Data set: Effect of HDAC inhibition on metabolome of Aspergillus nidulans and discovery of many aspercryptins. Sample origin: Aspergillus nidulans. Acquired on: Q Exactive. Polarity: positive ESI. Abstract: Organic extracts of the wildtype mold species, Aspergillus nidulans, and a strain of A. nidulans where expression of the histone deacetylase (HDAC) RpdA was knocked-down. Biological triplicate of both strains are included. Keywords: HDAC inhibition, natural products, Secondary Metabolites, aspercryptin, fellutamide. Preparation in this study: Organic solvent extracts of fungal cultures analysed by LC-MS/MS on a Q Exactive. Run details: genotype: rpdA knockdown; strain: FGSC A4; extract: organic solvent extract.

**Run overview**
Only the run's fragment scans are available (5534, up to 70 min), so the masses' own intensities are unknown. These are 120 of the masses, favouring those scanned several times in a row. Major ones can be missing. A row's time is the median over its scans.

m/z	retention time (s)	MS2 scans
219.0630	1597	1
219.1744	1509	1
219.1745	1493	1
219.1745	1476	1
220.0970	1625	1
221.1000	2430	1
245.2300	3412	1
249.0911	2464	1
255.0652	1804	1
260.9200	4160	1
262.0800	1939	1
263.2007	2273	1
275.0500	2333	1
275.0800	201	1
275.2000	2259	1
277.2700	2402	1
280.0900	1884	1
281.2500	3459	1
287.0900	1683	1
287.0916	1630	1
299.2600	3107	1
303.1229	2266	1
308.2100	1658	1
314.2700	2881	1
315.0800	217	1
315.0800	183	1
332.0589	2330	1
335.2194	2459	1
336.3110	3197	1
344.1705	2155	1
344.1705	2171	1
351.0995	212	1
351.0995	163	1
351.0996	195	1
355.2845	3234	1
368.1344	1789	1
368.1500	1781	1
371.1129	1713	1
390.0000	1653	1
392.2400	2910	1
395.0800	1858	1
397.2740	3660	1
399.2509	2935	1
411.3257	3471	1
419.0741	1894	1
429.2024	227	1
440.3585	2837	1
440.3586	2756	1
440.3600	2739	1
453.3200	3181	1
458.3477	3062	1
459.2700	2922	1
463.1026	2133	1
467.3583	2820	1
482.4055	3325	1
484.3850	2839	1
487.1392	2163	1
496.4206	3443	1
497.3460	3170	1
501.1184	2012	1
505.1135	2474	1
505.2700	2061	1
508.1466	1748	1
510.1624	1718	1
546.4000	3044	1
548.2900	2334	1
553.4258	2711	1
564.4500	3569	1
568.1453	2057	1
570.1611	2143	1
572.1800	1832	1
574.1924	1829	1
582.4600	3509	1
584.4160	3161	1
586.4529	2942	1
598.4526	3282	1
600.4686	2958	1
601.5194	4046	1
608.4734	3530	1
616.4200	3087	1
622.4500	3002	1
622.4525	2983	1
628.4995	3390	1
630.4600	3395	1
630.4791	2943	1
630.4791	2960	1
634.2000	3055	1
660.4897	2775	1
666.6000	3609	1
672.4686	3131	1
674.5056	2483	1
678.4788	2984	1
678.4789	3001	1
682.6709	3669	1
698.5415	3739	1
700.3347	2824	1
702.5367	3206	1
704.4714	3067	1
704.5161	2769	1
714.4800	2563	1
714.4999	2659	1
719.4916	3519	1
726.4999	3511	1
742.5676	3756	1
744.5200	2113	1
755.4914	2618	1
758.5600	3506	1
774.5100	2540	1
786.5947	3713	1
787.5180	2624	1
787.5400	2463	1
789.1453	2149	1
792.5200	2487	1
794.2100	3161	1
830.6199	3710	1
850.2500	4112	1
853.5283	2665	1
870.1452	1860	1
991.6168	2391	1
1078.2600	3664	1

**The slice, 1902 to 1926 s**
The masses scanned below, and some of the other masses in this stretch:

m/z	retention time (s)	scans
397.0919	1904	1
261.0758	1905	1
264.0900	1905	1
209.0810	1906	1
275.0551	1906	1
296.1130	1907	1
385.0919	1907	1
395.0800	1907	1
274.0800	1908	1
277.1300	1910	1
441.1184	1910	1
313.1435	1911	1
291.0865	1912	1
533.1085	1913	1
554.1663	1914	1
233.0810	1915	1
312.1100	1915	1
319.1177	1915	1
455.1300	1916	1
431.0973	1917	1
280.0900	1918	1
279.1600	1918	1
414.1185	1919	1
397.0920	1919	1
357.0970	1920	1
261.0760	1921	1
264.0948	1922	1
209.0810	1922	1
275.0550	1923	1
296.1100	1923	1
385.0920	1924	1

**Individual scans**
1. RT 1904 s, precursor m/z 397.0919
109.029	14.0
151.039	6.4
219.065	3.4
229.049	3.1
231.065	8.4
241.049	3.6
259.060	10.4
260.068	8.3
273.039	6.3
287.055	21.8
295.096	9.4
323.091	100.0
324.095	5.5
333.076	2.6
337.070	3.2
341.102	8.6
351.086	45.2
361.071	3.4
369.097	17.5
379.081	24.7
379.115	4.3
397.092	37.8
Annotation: Ion formula C21H17O8+; adduct and structure open. Estimated probability 0.99.
Peak assignments: 109.029 C6H5O2+; 151.039 C8H7O3+; 231.065 C13H11O4+; 259.060 C14H11O5+; 273.039 C14H9O6+; 287.055 C15H11O6+; 295.096 C18H15O4+; 323.091 C19H15O5+ (C2H2O3 lost); 341.102 C19H17O6+ (C2O2 lost); 351.086 C20H15O6+ (CH2O2 lost); 369.097 C20H17O7+ (CO lost); 379.081 C21H15O7+ (H2O lost); 397.092 C21H17O8+ (precursor)

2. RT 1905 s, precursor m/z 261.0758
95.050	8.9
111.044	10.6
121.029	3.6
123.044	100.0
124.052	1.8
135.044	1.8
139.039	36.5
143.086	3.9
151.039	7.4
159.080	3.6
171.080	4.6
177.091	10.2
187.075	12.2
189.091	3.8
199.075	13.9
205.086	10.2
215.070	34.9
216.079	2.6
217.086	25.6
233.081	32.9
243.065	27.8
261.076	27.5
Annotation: Ion formula C14H13O5+; adduct and structure open. Estimated probability 0.99.
Peak assignments: 95.050 C6H7O+; 111.044 C6H7O2+; 123.044 C7H7O2+; 139.039 C7H7O3+; 151.039 C8H7O3+; 171.080 C12H11O+ (C2H2O4 lost); 177.091 C11H13O2+ (C3O3 lost); 187.075 C12H11O2+ (C2H2O3 lost); 199.075 C13H11O2+ (CH2O3 lost); 205.086 C12H13O3+ (C2O2 lost); 215.070 C13H11O3+ (CH2O2 lost); 217.086 C13H13O3+ (CO2 lost); 233.081 C13H13O4+ (CO lost); 243.065 C14H11O4+ (H2O lost); 261.076 C14H13O5+ (precursor)

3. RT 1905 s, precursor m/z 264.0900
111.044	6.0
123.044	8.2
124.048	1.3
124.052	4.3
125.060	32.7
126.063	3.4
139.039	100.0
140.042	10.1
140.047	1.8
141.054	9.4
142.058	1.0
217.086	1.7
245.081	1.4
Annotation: Tentative formulas, best first: C10H18NO5S+ 0.51. The first would be C10H17NO5S as [M+H]+. Assuming C10H18NO5S+: fragment formulas: 141.054 C7H9O3+, 139.039 C7H7O3+, 125.060 C7H9O2+, 123.044 C7H7O2+, 111.044 C6H7O2+.

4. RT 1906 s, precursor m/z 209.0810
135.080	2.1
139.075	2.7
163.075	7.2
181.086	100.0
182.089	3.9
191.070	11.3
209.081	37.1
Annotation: Ion formula C11H13O4+; adduct and structure open. Estimated probability 1.00.
Peak assignments: 163.075 C10H11O2+ (CH2O2 lost); 181.086 C10H13O3+ (CO lost); 191.070 C11H11O3+ (H2O lost); 209.081 C11H13O4+ (precursor)

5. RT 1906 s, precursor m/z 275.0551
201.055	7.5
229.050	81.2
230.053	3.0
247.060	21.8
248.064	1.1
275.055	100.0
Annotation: C14H11O6+; most likely C14H10O6 as [M+H]+. No structure assigned. Estimated probability 0.89.
Peak assignments: 201.055 C12H9O3+ (C2H2O3 lost); 229.050 C13H9O4+ (CH2O2 lost); 247.060 C13H11O5+ (CO lost); 275.055 C14H11O6+ (precursor)

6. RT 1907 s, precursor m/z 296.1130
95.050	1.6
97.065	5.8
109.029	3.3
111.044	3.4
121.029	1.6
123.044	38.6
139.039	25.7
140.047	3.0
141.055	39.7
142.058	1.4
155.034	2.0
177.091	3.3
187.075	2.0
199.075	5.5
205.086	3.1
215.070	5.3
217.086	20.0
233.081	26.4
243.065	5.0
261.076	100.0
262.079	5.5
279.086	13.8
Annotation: Ion formula C14H18NO6+; adduct and structure open. Estimated probability 1.00.
Peak assignments: 97.065 C6H9O+; 123.044 C7H7O2+; 139.039 C7H7O3+; 141.055 C7H9O3+; 199.075 C13H11O2+; 215.070 C13H11O3+; 217.086 C13H13O3+ (CH5NO3 lost); 233.081 C13H13O4+ (CH5NO2 lost); 243.065 C14H11O4+ (2 H2O + NH3 lost); 261.076 C14H13O5+ (H2O + NH3 lost); 279.086 C14H15O6+ (NH3 lost)

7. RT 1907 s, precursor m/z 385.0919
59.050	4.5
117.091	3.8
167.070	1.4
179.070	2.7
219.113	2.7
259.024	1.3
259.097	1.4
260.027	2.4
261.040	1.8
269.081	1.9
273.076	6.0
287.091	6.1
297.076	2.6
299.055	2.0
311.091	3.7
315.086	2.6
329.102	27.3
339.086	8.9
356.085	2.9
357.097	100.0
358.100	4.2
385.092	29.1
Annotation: C20H17O8+; most likely C20H16O8 as [M+H]+. No structure assigned. Estimated probability 0.87.
Peak assignments: 59.050 C3H7O+; 273.076 C15H13O5+; 287.091 C16H15O5+ (C4H2O3 lost); 329.102 C18H17O6+ (C2O2 lost); 339.086 C19H15O6+ (CH2O2 lost); 357.097 C19H17O7+ (CO lost); 385.092 C20H17O8+ (precursor)

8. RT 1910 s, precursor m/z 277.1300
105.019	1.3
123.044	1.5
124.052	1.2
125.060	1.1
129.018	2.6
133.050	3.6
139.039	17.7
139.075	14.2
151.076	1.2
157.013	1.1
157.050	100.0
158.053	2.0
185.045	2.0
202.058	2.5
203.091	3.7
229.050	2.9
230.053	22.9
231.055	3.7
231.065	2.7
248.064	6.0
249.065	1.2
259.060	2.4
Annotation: Tentatively Triethyl citrate, CCOC(=O)CC(O)(CC(=O)OCC)C(=O)OCC or a related isomer (C12H20O7, [M+H]+). Estimated probability 0.66.
Ranked candidates for C12H20O7 [M+H]+: Triethyl citrate, CCOC(=O)CC(O)(CC(=O)OCC)C(=O)OCC (0.43); none of these (0.57)
Peak assignments: 139.039 C7H7O3+; 139.075 C8H11O2+; 157.050 C7H9O4+

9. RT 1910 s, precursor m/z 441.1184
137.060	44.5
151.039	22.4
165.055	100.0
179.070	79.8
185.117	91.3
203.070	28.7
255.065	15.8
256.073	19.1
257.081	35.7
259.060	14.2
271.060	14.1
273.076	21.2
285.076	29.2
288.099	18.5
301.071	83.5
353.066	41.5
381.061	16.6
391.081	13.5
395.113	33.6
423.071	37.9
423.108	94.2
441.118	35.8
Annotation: Tentative composition C23H21O9+. A better scan would help confirm this. Estimated probability 0.90.
Peak assignments: 137.060 C8H9O2+; 151.039 C8H7O3+; 165.055 C9H9O3+; 179.070 C10H11O3+; 203.070 C12H11O3+; 255.065 C15H11O4+; 256.073 C15H12O4+•; 257.081 C15H13O4+; 259.060 C14H11O5+; 271.060 C15H11O5+; 273.076 C15H13O5+; 285.076 C16H13O5+; 288.099 C16H16O5+•; 301.071 C16H13O6+; 353.066 C19H13O7+ (C4H8O2 lost); 381.061 C20H13O8+ (C3H8O lost); 391.081 C22H15O7+; 395.113 C22H19O7+ (CH2O2 lost); 423.108 C23H19O8+ (H2O lost); 441.118 C23H21O9+ (precursor)

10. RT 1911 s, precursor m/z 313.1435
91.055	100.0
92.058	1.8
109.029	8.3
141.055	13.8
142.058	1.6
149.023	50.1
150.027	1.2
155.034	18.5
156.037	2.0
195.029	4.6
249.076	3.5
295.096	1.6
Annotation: Benzyl butyl phthalate, CCCCOC(=O)c1ccccc1C(=O)OCc1ccccc1 or a close isomer (C19H20O4, [M+H]+). Estimated probability 0.95.
Ranked candidates for C19H20O4 [M+H]+: Benzyl butyl phthalate, CCCCOC(=O)c1ccccc1C(=O)OCc1ccccc1 (0.47); none of these (0.53)
Peak assignments: 91.055 C7H7+; 109.029 C6H5O2+; 141.055 C7H9O3+; 149.023 C8H5O3+; 155.034 C7H7O4+

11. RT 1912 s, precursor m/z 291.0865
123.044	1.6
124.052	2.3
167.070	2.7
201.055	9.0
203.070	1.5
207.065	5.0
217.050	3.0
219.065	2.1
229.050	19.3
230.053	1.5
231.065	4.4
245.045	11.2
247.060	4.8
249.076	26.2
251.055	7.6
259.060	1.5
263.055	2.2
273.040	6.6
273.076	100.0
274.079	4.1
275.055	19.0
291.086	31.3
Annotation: C15H15O6+; most likely C15H14O6 as [M+H]+. No structure assigned. Estimated probability 0.96.
Peak assignments: 201.055 C12H9O3+ (C3H6O3 lost); 207.065 C11H11O4+ (C4H4O2 lost); 229.050 C13H9O4+ (C2H6O2 lost); 231.065 C13H11O4+ (C2H4O2 lost); 245.045 C13H9O5+ (C2H6O lost); 247.060 C13H11O5+ (C2H4O lost); 249.076 C13H13O5+ (C2H2O lost); 251.055 C12H11O6+ (C3H4 lost); 273.076 C15H13O5+ (H2O lost); 275.055 C14H11O6+ (CH4 lost); 291.086 C15H15O6+ (precursor)

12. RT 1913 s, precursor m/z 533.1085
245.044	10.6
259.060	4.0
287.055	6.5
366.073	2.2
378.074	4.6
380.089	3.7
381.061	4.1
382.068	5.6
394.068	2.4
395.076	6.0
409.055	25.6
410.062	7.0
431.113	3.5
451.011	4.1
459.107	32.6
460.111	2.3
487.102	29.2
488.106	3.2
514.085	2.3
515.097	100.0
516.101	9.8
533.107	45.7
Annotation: C28H21O11+; most likely C28H20O11 as [M+H]+. No structure assigned. Estimated probability 0.97.
Peak assignments: 245.044 C13H9O5+; 287.055 C15H11O6+; 381.061 C20H13O8+; 395.076 C21H15O8+; 409.055 C21H13O9+; 459.107 C26H19O8+ (C2H2O3 lost); 487.102 C27H19O9+ (CH2O2 lost); 515.097 C28H19O10+ (H2O lost); 533.107 C28H21O11+ (precursor)

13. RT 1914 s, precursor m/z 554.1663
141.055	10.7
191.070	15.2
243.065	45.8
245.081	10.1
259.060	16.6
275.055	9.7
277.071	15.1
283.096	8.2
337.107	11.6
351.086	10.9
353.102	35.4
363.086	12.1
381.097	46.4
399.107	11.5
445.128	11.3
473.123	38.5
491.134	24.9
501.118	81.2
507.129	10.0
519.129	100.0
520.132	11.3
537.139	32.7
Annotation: C28H28NO11+; most likely C28H24O11 as [M+NH4]+. No structure assigned. Estimated probability 0.97.
Peak assignments: 141.055 C7H9O3+; 191.070 C11H11O3+; 243.065 C14H11O4+; 245.081 C14H13O4+; 259.060 C14H11O5+; 275.055 C14H11O6+; 277.071 C14H13O6+; 283.096 C17H15O4+; 337.107 C20H17O5+; 351.086 C20H15O6+; 353.102 C20H17O6+; 363.086 C21H15O6+; 381.097 C21H17O7+; 445.128 C26H21O7+; 473.123 C27H21O8+; 491.134 C27H23O9+ (CH5NO2 lost); 501.118 C28H21O9+ (2 H2O + NH3 lost); 507.129 C27H23O10+ (CH5NO lost); 519.129 C28H23O10+ (H2O + NH3 lost); 537.139 C28H25O11+ (NH3 lost)

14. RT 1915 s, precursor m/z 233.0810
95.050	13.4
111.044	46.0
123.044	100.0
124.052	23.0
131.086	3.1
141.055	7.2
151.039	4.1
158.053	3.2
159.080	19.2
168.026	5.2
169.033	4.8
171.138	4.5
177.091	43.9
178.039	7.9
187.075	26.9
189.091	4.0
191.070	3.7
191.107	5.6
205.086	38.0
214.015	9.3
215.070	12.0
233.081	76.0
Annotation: C13H13O4+; most likely C13H12O4 as [M+H]+. No structure assigned. Estimated probability 0.86.
Peak assignments: 95.050 C6H7O+; 111.044 C6H7O2+; 123.044 C7H7O2+; 124.052 C7H8O2+•; 141.055 C7H9O3+ (C6H4O lost); 151.039 C8H7O3+ (C5H6O lost); 159.080 C11H11O+ (C2H2O3 lost); 177.091 C11H13O2+ (C2O2 lost); 187.075 C12H11O2+ (CH2O2 lost); 189.091 C12H13O2+ (CO2 lost); 205.086 C12H13O3+ (CO lost); 215.070 C13H11O3+ (H2O lost); 233.081 C13H13O4+ (precursor)

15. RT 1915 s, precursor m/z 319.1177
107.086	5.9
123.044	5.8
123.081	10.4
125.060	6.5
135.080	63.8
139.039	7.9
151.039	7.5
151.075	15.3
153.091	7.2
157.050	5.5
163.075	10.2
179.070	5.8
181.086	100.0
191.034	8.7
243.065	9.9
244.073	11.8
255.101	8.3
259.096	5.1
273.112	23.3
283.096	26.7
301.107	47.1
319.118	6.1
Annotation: C17H19O6+; most likely C17H18O6 as [M+H]+. No structure assigned. Estimated probability 0.85.
Ranked candidates for C17H18O6 [M+H]+: Versispiroketal A, CC1=CC(=O)C2(O)CC(C)(O)C1C21Oc2cc(C)cc(O)c2O1 (0.18); none of these (0.82)
Peak assignments: 107.086 C8H11+; 123.044 C7H7O2+; 123.081 C8H11O+; 125.060 C7H9O2+; 135.080 C9H11O+; 139.039 C7H7O3+; 151.039 C8H7O3+; 151.075 C9H11O2+; 153.091 C9H13O2+; 157.050 C7H9O4+; 163.075 C10H11O2+; 179.070 C10H11O3+; 181.086 C10H13O3+; 191.034 C10H7O4+; 243.065 C14H11O4+ (C3H8O2 lost); 244.073 C14H12O4+•; 255.101 C16H15O3+ (CH2O2 + H2O lost); 259.096 C15H15O4+ (C2H4O2 lost); 273.112 C16H17O4+ (CH2O2 lost); 283.096 C17H15O4+ (2 H2O lost); 301.107 C17H17O5+ (H2O lost); 319.118 C17H19O6+ (precursor)

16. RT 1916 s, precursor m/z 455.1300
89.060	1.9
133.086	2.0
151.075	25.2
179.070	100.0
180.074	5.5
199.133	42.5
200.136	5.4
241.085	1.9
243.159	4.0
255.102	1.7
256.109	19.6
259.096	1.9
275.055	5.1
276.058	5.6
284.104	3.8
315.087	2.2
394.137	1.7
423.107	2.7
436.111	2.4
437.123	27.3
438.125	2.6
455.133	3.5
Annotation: Tentative formulas, best first: C20H27N2O6S2+ 0.27.

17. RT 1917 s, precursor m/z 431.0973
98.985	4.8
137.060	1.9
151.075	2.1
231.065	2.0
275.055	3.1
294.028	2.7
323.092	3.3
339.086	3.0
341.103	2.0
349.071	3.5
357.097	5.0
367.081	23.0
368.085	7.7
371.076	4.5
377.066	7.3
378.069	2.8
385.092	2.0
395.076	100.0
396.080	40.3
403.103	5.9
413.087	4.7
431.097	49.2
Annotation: C21H19O10+; most likely C21H18O10 as [M+H]+. No structure assigned. Estimated probability 0.83.
Peak assignments: 357.097 C19H17O7+ (C2H2O3 lost); 367.081 C20H15O7+ (CH2O2 + H2O lost); 371.076 C19H15O8+ (C2H4O2 lost); 377.066 C21H13O7+ (3 H2O lost); 395.076 C21H15O8+ (2 H2O lost); 403.103 C20H19O9+ (CO lost); 413.087 C21H17O9+ (H2O lost); 431.097 C21H19O10+ (precursor)

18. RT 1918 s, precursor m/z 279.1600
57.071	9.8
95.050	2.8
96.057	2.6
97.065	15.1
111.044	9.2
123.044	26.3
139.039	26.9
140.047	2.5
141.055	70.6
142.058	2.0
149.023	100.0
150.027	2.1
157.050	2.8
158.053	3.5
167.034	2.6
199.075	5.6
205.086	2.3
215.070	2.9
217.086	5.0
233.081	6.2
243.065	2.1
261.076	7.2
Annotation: C16H23O4+; most likely C16H22O4 as [M+H]+. No structure assigned. Estimated probability 0.82.
Ranked candidates for C16H22O4 [M+H]+: Dibutyl terephthalate, CCCCOC(=O)c1ccc(C(=O)OCCCC)cc1 (0.10); dibutyl benzene-1,3-dicarboxylate, CCCCOC(=O)c1cccc(C(=O)OCCCC)c1 (0.04); none of these (0.86)
Peak assignments: 57.071 C4H9+; 97.065 C6H9O+; 111.044 C6H7O2+; 123.044 C7H7O2+; 139.039 C7H7O3+; 141.055 C7H9O3+; 149.023 C8H5O3+; 199.075 C13H11O2+; 217.086 C13H13O3+

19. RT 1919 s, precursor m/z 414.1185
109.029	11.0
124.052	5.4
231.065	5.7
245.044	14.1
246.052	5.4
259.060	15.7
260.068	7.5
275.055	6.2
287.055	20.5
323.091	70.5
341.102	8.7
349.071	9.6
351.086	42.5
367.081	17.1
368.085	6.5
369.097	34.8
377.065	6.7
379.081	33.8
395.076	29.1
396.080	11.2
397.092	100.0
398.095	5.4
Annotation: C21H20NO8+; most likely C21H16O8 as [M+NH4]+. No structure assigned. Estimated probability 0.93.
Ranked candidates for C21H16O8 [M+NH4]+: CC1=CC(=O)C2(O)C(=O)C3=C(O)C(=O)C4=C(Oc5cc(C)cc(O)c5O4)C3(C)C12 (0.23); CC1=CC(=O)C2(O)C(=O)C3=C(O)C(=O)C4=C(Oc5c(O)cc(C)cc5O4)C3(C)C12 (0.16); none of these (0.61)
Peak assignments: 109.029 C6H5O2+; 231.065 C13H11O4+; 245.044 C13H9O5+; 259.060 C14H11O5+; 275.055 C14H11O6+; 287.055 C15H11O6+; 323.091 C19H15O5+ (C2H5NO3 lost); 341.102 C19H17O6+ (C2H3NO2 lost); 349.071 C20H13O6+; 351.086 C20H15O6+ (CH5NO2 lost); 367.081 C20H15O7+ (CH5NO lost); 369.097 C20H17O7+ (CH3NO lost); 379.081 C21H15O7+ (H2O + NH3 lost); 397.092 C21H17O8+ (NH3 lost)

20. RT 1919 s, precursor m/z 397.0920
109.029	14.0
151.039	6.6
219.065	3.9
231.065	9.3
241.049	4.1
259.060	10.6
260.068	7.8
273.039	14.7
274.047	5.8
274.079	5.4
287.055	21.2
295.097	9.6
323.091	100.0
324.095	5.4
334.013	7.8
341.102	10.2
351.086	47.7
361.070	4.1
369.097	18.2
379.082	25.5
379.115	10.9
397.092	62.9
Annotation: Ion formula C21H17O8+; adduct and structure open. Estimated probability 0.99.
Peak assignments: 109.029 C6H5O2+; 151.039 C8H7O3+; 231.065 C13H11O4+; 241.049 C14H9O4+; 259.060 C14H11O5+; 273.039 C14H9O6+; 287.055 C15H11O6+; 295.097 C18H15O4+; 323.091 C19H15O5+ (C2H2O3 lost); 341.102 C19H17O6+ (C2O2 lost); 351.086 C20H15O6+ (CH2O2 lost); 361.070 C21H13O6+ (2 H2O lost); 369.097 C20H17O7+ (CO lost); 379.082 C21H15O7+ (H2O lost); 397.092 C21H17O8+ (precursor)

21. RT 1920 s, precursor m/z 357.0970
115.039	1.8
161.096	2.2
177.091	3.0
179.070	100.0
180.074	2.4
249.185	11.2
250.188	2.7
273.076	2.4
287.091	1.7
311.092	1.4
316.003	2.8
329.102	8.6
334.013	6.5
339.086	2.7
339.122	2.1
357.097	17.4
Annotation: Ion formula C19H17O7+; adduct and structure open. Estimated probability 1.00.
Peak assignments: 179.070 C10H11O3+; 329.102 C18H17O6+ (CO lost); 357.097 C19H17O7+ (precursor)

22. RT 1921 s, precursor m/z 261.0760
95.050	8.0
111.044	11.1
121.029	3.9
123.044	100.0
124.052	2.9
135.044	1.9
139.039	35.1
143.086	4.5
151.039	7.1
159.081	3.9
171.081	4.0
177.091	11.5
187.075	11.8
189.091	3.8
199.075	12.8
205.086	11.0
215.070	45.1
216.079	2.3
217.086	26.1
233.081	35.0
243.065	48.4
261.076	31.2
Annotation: Ion formula C14H13O5+; adduct and structure open. Estimated probability 0.99.
Peak assignments: 95.050 C6H7O+; 111.044 C6H7O2+; 123.044 C7H7O2+; 139.039 C7H7O3+; 143.086 C11H11+; 151.039 C8H7O3+; 171.081 C12H11O+ (C2H2O4 lost); 177.091 C11H13O2+ (C3O3 lost); 187.075 C12H11O2+ (C2H2O3 lost); 199.075 C13H11O2+ (CH2O3 lost); 205.086 C12H13O3+ (C2O2 lost); 215.070 C13H11O3+ (CH2O2 lost); 217.086 C13H13O3+ (CO2 lost); 233.081 C13H13O4+ (CO lost); 243.065 C14H11O4+ (H2O lost); 261.076 C14H13O5+ (precursor)

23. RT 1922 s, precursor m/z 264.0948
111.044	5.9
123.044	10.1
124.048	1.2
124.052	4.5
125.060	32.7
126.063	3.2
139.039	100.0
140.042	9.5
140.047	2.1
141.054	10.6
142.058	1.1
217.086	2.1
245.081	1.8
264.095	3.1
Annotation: Tentatively violaceol-II, Cc1cc(O)c(Oc2cc(C)cc(O)c2O)c(O)c1 or a related isomer (C14H14O5, [M+H]+). The selected precursor is its M+1 isotope peak. Estimated probability 0.63.

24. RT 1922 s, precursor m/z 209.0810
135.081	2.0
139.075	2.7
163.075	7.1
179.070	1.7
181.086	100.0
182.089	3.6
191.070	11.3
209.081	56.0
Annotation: Ion formula C11H13O4+; adduct and structure open. Estimated probability 1.00.
Peak assignments: 163.075 C10H11O2+ (CH2O2 lost); 181.086 C10H13O3+ (CO lost); 191.070 C11H11O3+ (H2O lost); 209.081 C11H13O4+ (precursor)

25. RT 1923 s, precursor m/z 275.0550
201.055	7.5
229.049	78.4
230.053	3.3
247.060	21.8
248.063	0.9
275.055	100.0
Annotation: Ion formula C14H11O6+; adduct and structure open. Estimated probability 1.00.
Peak assignments: 201.055 C12H9O3+ (C2H2O3 lost); 229.049 C13H9O4+ (CH2O2 lost); 247.060 C13H11O5+ (CO lost); 275.055 C14H11O6+ (precursor)

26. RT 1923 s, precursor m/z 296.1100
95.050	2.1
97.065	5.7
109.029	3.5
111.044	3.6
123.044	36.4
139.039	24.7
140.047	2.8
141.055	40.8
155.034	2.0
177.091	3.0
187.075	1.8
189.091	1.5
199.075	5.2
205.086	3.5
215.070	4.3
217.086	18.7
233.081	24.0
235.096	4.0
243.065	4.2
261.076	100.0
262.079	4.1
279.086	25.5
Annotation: Small ions: 123.044 C7H7O2+, 97.065 C6H9O+.

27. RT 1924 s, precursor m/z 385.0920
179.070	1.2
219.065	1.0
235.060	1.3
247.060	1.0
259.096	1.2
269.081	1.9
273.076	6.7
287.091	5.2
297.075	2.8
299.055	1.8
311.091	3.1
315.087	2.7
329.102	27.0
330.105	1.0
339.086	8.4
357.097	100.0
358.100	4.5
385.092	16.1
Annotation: Ion formula C20H17O8+; adduct and structure open. Estimated probability 0.97.
Peak assignments: 273.076 C15H13O5+; 287.091 C16H15O5+ (C4H2O3 lost); 329.102 C18H17O6+ (C2O2 lost); 339.086 C19H15O6+ (CH2O2 lost); 357.097 C19H17O7+ (CO lost); 385.092 C20H17O8+ (precursor)

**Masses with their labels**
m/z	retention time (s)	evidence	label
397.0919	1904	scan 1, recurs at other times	C21H17O8+ (perhaps background, or a peak's tail)
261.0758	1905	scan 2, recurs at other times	C14H13O5+ (perhaps background, or a peak's tail)
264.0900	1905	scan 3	not assigned
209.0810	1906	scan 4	C11H13O4+
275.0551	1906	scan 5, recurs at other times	probably C14H10O6 [M+H]+ (perhaps background, or a peak's tail)
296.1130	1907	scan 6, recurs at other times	C14H18NO6+ (perhaps background, or a peak's tail)
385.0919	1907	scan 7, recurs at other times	probably C20H16O8 [M+H]+ (perhaps background, or a peak's tail)
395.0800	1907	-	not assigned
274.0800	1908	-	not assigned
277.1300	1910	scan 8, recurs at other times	tentatively Triethyl citrate or an isomer, C12H20O7 [M+H]+, usually a lab contaminant (perhaps background, or a peak's tail)
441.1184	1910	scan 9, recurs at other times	tentatively C23H21O9+ (perhaps background, or a peak's tail)
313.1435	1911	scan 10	Benzyl butyl phthalate or an isomer, C19H20O4 [M+H]+, usually a lab contaminant
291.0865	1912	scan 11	probably C15H14O6 [M+H]+
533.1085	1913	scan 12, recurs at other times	probably C28H20O11 [M+H]+ (perhaps background, or a peak's tail)
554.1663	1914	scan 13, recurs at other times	probably C28H24O11 [M+NH4]+ (perhaps background, or a peak's tail)
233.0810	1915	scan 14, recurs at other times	probably C13H12O4 [M+H]+ (perhaps background, or a peak's tail)
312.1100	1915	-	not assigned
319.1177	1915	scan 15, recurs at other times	probably C17H18O6 [M+H]+ (perhaps background, or a peak's tail)
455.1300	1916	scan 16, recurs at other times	not assigned (perhaps background, or a peak's tail)
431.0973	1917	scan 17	probably C21H18O10 [M+H]+
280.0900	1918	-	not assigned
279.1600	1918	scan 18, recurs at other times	probably C16H22O4 [M+H]+ (perhaps background, or a peak's tail)
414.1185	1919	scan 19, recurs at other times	probably C21H16O8 [M+NH4]+ (perhaps background, or a peak's tail)
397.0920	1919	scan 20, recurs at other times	C21H17O8+ (perhaps background, or a peak's tail)
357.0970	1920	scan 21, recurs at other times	C19H17O7+ (perhaps background, or a peak's tail)
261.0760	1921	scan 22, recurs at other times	C14H13O5+ (perhaps background, or a peak's tail)
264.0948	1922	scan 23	perhaps an isotope peak of C14H15O5+
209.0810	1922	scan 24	C11H13O4+
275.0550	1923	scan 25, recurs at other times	C14H11O6+ (perhaps background, or a peak's tail)
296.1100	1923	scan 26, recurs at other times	not assigned (perhaps background, or a peak's tail)
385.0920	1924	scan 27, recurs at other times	C20H17O8+ (perhaps background, or a peak's tail)